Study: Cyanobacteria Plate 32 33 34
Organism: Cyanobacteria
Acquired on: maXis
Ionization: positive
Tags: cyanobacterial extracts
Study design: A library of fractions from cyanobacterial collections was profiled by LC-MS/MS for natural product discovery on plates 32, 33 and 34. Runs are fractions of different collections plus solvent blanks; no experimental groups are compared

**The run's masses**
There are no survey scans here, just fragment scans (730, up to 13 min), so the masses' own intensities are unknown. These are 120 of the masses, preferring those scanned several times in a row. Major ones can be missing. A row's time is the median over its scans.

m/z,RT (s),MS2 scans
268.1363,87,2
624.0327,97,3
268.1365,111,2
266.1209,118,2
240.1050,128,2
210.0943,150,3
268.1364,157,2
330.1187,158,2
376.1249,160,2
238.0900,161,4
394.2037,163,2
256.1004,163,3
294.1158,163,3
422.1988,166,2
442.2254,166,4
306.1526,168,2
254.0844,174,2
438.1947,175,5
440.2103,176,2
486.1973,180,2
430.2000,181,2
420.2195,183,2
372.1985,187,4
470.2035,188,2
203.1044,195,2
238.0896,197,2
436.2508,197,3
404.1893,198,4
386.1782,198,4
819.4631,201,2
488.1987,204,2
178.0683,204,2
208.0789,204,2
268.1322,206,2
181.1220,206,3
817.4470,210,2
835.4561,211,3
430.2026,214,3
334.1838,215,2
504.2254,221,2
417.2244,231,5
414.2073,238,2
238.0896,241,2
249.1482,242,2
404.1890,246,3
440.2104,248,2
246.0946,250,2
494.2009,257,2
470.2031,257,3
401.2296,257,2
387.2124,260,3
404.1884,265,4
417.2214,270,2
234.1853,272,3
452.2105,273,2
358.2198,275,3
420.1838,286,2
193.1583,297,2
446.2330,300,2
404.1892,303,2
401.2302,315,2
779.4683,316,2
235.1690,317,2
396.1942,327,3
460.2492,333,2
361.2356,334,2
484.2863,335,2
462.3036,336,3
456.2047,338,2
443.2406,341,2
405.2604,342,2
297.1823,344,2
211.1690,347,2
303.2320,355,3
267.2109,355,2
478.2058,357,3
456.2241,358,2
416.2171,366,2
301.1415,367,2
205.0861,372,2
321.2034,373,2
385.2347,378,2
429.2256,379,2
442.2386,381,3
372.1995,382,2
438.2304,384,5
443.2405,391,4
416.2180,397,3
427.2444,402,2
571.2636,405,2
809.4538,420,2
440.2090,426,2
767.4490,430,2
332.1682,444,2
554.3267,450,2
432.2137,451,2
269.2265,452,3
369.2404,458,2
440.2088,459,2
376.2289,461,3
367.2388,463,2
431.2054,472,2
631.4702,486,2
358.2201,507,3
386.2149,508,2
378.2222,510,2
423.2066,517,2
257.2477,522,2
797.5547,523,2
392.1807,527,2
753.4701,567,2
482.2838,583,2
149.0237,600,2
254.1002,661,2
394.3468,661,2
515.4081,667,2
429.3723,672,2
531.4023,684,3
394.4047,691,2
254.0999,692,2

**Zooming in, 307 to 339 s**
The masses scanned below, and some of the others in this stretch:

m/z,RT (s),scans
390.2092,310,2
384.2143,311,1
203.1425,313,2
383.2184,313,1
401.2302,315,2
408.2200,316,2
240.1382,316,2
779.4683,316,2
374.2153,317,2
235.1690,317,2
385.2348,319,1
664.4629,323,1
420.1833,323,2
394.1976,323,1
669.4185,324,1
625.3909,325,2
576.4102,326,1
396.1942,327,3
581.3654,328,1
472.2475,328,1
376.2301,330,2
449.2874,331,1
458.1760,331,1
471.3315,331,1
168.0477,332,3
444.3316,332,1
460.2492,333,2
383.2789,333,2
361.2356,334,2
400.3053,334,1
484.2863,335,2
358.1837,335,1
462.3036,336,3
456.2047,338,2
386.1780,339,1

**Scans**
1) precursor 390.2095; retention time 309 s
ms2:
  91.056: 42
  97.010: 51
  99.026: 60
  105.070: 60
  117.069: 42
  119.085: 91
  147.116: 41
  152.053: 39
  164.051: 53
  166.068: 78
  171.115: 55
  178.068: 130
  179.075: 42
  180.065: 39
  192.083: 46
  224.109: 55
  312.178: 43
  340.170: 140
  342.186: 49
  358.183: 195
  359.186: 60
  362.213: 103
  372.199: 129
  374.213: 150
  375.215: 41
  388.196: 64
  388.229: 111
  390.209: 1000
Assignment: Mass differences fit H2O to 372.199, CO to 362.213, CH4O to 358.183. By mass alone: 119.085 C9H11+, 105.070 C8H9+.

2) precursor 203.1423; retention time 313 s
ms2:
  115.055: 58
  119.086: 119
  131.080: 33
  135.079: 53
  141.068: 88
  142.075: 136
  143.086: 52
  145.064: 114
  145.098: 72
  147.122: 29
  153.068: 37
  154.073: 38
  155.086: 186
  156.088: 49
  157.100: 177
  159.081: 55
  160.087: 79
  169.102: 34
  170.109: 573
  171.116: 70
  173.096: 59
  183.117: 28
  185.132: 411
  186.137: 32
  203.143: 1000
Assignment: Likely formula C14H18O ([M+H]+, ion C14H19O+).
Peak assignments:
  115.055: C9H7+ loss of C5H12O
  119.086: C9H11+ loss of C5H8O
  143.086: C11H11+ loss of C3H8O
  145.064: C10H9O+ loss of C4H10
  155.086: C12H11+
  159.081: C11H11O+ loss of C3H8
  169.102: C13H13+
  170.109: C13H14+•
  171.116: C13H15+ loss of CH4O
  173.096: C12H13O+ loss of C2H6
  185.132: C14H17+ loss of H2O
  203.143: C14H19O+ precursor

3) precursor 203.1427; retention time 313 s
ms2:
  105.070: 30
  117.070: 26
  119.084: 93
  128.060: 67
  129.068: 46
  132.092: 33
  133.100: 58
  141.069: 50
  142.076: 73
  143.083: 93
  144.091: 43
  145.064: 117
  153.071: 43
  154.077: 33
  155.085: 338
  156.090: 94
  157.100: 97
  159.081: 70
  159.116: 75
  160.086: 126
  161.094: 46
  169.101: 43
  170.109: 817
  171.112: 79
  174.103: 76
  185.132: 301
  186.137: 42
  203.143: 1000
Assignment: Likely formula C14H18O ([M+H]+, ion C14H19O+).
Peak assignments:
  133.100: C10H13+ loss of C4H6O
  141.069: C11H9+
  145.064: C10H9O+ loss of C4H10
  155.085: C12H11+
  157.100: C12H13+ loss of C2H6O
  159.081: C11H11O+ loss of C3H8
  159.116: C12H15+ loss of C2H4O
  169.101: C13H13+
  170.109: C13H14+•
  185.132: C14H17+ loss of H2O
  203.143: C14H19O+ precursor

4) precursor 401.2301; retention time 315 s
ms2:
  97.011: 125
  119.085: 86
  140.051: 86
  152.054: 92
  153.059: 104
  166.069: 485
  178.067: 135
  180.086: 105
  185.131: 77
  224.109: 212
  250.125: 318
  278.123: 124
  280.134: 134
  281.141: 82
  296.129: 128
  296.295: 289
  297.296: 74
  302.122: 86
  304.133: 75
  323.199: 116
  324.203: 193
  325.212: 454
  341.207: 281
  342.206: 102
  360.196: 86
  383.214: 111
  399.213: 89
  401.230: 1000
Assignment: Mass differences fit C2H4O2 to 341.207. By mass alone: 119.085 C9H11+.

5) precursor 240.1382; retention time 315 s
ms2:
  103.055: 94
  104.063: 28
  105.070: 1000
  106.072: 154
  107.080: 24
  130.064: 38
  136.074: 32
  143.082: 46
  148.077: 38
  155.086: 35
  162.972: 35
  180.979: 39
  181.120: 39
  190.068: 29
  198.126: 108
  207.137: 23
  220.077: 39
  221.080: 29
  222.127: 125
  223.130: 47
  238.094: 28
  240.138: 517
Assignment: Ion formula probably C16H18NO+. This spectrum alone may not be enough to confirm it.
Possible structures for C16H17NO [M+H]+ (probability):
  2-phenyl-N-(2-phenylethyl)acetamide, O=C(Cc1ccccc1)NCCc1ccccc1 (17%)
  something else (83%)
Peak assignments:
  103.055: C8H7+
  105.070: C8H9+
  222.127: C16H16N+ loss of H2O
  240.138: C16H18NO+ precursor

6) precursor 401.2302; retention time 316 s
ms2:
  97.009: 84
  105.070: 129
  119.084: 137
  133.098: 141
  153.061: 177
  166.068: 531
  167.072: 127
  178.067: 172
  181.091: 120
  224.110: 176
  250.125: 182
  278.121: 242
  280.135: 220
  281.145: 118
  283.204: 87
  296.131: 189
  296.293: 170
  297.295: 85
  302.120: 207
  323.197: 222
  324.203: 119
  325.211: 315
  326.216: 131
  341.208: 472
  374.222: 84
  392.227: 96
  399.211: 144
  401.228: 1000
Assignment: Mass differences fit C2H4O2 to 341.208. By mass alone: 105.070 C8H9+.

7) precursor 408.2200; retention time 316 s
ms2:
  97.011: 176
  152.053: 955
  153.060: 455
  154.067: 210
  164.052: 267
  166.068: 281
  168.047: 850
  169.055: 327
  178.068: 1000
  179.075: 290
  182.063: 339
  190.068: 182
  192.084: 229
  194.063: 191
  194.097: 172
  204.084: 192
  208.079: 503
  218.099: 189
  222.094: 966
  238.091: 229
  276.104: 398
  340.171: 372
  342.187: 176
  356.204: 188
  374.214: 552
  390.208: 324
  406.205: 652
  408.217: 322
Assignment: Candidate ion formulas, none certain: C22H34NO4S+, score 0.83. The first would be C22H33NO4S as [M+H]+. Assuming C22H34NO4S+: assigned ions: 390.208 C22H32NO3S+, 342.187 C21H28NOS+, 340.171 C21H26NOS+, 276.104 C15H18NO2S+, 238.091 C12H16NO2S+, 222.094 C12H16NOS+, 218.099 C13H16NS+, 208.079 C11H14NOS+, 204.084 C12H14NS+, 194.097 C14H12N+, 194.063 C10H12NOS+, 192.084 C11H14NS+, 190.068 C11H12NS+, 182.063 C9H12NOS+, 178.068 C10H12NS+, 164.052 C9H10NS+, 154.067 C8H12NS+, 97.011 C5H5S+. Mass differences fit H2O to 390.208.

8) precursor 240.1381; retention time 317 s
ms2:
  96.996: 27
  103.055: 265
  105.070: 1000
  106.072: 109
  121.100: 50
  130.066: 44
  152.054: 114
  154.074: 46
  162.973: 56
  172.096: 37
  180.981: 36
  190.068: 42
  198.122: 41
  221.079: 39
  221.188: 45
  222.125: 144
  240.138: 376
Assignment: Candidate ion formulas, none certain: C16H18NO+, score 0.93. The first would be C16H17NO as [M+H]+. Assuming C16H18NO+: fragments: 130.066 C9H8N+, 121.100 C9H13+, 105.070 C8H9+, 103.055 C8H7+.

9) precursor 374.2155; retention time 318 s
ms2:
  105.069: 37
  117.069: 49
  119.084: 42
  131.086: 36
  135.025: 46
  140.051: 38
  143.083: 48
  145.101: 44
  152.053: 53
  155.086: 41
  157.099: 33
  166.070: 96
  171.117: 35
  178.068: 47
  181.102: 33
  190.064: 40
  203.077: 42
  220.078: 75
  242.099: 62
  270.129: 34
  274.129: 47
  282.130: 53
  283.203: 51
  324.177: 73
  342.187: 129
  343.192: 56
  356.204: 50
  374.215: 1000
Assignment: Mass differences fit H2O to 356.204, CH4O to 342.187. By mass alone: 171.117 C13H15+, 155.086 C12H11+, 145.101 C11H13+, 131.086 C10H11+.

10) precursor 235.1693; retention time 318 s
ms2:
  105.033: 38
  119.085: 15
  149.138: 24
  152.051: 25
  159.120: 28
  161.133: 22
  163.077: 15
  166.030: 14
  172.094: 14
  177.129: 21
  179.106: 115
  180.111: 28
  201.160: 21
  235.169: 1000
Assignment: Composition C15H23O2+; not identified further.

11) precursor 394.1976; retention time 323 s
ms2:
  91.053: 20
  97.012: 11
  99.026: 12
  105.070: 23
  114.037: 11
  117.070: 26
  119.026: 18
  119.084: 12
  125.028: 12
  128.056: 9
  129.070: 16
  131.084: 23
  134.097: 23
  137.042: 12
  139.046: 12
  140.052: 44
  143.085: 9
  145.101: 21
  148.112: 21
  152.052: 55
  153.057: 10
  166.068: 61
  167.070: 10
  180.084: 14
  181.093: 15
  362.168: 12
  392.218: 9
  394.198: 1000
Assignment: By mass alone: 148.112 C10H14N+, 145.101 C11H13+, 143.085 C11H11+, 134.097 C9H12N+, 129.070 C10H9+, 117.070 C9H9+, 105.070 C8H9+.

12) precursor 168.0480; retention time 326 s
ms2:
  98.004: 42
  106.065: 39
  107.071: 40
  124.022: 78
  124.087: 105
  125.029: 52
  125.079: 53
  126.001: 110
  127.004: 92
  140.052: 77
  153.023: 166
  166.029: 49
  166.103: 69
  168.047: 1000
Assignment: Ion formula probably C8H10NOS+. This spectrum alone may not be enough to confirm it.

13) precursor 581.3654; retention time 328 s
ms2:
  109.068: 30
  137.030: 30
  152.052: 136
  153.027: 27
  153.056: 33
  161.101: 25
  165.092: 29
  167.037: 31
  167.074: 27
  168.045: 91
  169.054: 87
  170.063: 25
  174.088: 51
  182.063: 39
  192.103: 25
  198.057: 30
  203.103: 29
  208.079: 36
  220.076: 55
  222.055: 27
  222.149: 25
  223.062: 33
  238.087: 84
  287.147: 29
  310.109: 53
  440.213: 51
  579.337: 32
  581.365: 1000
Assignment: Ion formula probably C30H54NaO9+. This ion alone may not settle the call.

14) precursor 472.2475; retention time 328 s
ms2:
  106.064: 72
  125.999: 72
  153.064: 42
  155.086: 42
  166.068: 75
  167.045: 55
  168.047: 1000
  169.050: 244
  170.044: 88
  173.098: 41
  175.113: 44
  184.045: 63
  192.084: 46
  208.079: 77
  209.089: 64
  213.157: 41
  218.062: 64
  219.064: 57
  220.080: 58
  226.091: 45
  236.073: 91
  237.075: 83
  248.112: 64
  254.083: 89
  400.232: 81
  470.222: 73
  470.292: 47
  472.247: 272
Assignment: Candidate ion formulas, none certain: C22H38N3O6S+, score 0.10.

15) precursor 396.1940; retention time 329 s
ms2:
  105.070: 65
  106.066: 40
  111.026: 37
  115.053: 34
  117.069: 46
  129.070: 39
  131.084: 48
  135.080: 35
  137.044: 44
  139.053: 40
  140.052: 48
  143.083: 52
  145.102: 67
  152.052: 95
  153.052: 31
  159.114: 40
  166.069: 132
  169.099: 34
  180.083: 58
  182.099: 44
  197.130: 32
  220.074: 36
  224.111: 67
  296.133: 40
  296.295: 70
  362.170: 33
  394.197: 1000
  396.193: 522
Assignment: By mass alone: 145.102 C11H13+, 105.070 C8H9+.

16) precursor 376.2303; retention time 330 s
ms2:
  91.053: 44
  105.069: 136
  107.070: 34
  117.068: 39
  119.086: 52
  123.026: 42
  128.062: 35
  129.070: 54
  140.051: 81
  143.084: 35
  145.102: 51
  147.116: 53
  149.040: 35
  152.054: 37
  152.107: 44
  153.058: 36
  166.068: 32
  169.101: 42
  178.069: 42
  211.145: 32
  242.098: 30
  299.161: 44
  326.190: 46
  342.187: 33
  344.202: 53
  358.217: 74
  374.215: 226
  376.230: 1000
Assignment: Mass differences fit H2O to 358.217, CH4O to 344.202. By mass alone: 169.101 C13H13+, 147.116 C11H15+, 145.102 C11H13+, 129.070 C10H9+, 119.086 C9H11+, 107.070 C4H11O3+.

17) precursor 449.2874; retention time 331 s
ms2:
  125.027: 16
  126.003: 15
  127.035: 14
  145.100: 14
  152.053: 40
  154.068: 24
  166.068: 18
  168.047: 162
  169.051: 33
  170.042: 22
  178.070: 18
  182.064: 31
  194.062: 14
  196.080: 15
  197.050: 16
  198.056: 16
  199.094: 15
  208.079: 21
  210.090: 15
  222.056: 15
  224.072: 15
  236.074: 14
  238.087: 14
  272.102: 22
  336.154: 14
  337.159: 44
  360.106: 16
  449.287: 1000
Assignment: Composition C24H42NaO6+; not identified further. This ion alone may not settle the call.

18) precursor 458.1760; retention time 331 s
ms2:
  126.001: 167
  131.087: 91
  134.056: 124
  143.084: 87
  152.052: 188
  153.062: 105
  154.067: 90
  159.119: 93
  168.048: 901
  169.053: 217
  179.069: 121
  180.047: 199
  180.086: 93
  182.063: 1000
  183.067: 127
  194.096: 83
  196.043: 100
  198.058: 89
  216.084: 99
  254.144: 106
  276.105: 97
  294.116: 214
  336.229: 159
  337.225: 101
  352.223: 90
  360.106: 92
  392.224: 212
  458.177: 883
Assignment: Candidate ion formulas, none certain: C23H28N3O5S+, score 0.15.

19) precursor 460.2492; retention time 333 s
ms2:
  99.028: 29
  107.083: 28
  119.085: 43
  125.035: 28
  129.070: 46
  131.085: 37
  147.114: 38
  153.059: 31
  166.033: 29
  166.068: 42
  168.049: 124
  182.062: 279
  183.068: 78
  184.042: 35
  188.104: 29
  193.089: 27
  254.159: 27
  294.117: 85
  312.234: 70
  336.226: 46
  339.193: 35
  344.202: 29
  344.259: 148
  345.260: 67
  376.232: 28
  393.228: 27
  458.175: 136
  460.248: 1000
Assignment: By mass alone: 131.085 C10H11+, 129.070 C10H9+, 119.085 C9H11+.

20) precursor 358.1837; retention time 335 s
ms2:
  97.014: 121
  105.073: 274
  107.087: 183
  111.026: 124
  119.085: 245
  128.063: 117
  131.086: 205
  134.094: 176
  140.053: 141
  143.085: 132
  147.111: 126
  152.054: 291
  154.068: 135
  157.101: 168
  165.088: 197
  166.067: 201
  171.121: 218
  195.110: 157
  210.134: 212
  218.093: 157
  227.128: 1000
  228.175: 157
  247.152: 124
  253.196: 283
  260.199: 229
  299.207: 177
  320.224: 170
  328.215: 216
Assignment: By mass alone: 157.101 C12H13+, 131.086 C10H11+, 119.085 C9H11+.

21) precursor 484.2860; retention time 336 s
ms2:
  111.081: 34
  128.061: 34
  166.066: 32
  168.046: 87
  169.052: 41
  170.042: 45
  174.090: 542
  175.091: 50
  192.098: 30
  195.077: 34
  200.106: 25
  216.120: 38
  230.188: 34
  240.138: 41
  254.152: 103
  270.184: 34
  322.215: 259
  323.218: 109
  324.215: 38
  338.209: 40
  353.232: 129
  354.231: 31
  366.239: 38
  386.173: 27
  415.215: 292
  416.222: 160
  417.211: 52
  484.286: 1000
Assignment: Mass differences fit C5H8 to 416.222. By mass alone: 111.081 C7H11O+.

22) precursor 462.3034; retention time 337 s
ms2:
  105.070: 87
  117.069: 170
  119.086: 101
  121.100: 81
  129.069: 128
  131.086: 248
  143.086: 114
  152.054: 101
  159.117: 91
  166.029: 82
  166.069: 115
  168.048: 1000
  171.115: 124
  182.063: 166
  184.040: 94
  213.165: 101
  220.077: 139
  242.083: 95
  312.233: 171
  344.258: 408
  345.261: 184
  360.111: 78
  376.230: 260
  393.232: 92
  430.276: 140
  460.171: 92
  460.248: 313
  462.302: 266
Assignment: Mass differences fit CH4O to 430.276. By mass alone: 159.117 C12H15+, 143.086 C11H11+, 131.086 C10H11+, 129.069 C10H9+, 119.086 C9H11+, 117.069 C9H9+, 105.070 C8H9+.

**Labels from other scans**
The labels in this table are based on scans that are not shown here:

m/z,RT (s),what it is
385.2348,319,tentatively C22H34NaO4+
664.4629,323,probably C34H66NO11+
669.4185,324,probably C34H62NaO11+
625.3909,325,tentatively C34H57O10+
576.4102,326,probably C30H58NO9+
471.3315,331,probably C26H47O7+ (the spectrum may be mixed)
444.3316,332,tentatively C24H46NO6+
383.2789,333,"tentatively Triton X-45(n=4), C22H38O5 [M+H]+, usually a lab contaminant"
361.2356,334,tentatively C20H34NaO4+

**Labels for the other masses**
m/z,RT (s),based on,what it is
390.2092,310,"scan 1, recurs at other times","unknown (perhaps background, or a peak's tail)"
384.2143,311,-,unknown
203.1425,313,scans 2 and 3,probably C14H18O [M+H]+
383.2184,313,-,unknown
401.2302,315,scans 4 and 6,unknown
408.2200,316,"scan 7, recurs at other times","unknown (perhaps background, or a peak's tail)"
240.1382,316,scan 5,tentatively C16H18NO+
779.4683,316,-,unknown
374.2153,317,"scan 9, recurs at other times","unknown (perhaps background, or a peak's tail)"
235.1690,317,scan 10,probably C15H23O2+
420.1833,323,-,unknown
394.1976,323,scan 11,unknown
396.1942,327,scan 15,unknown
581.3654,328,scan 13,tentatively C30H54NaO9+
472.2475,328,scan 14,unknown
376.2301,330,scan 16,unknown
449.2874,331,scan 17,probably C24H42NaO6+
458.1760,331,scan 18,unknown
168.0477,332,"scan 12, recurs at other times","tentatively C8H10NOS+ (perhaps background, or a peak's tail)"
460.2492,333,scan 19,unknown
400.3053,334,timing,"probably [M+NH4]+ of the molecule that gives 383.2789 (tentatively Triton X-45(n=4)), usually a lab contaminant"
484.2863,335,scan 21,unknown
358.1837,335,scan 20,unknown
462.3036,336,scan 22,unknown
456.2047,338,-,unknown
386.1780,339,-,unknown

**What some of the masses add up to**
- At 333 s, 2 masses probably come from one molecule, tentatively Triton X-45(n=4) (C22H38O5), usually a lab contaminant: 383.2789 [M+H]+ and 400.3053 [M+NH4]+.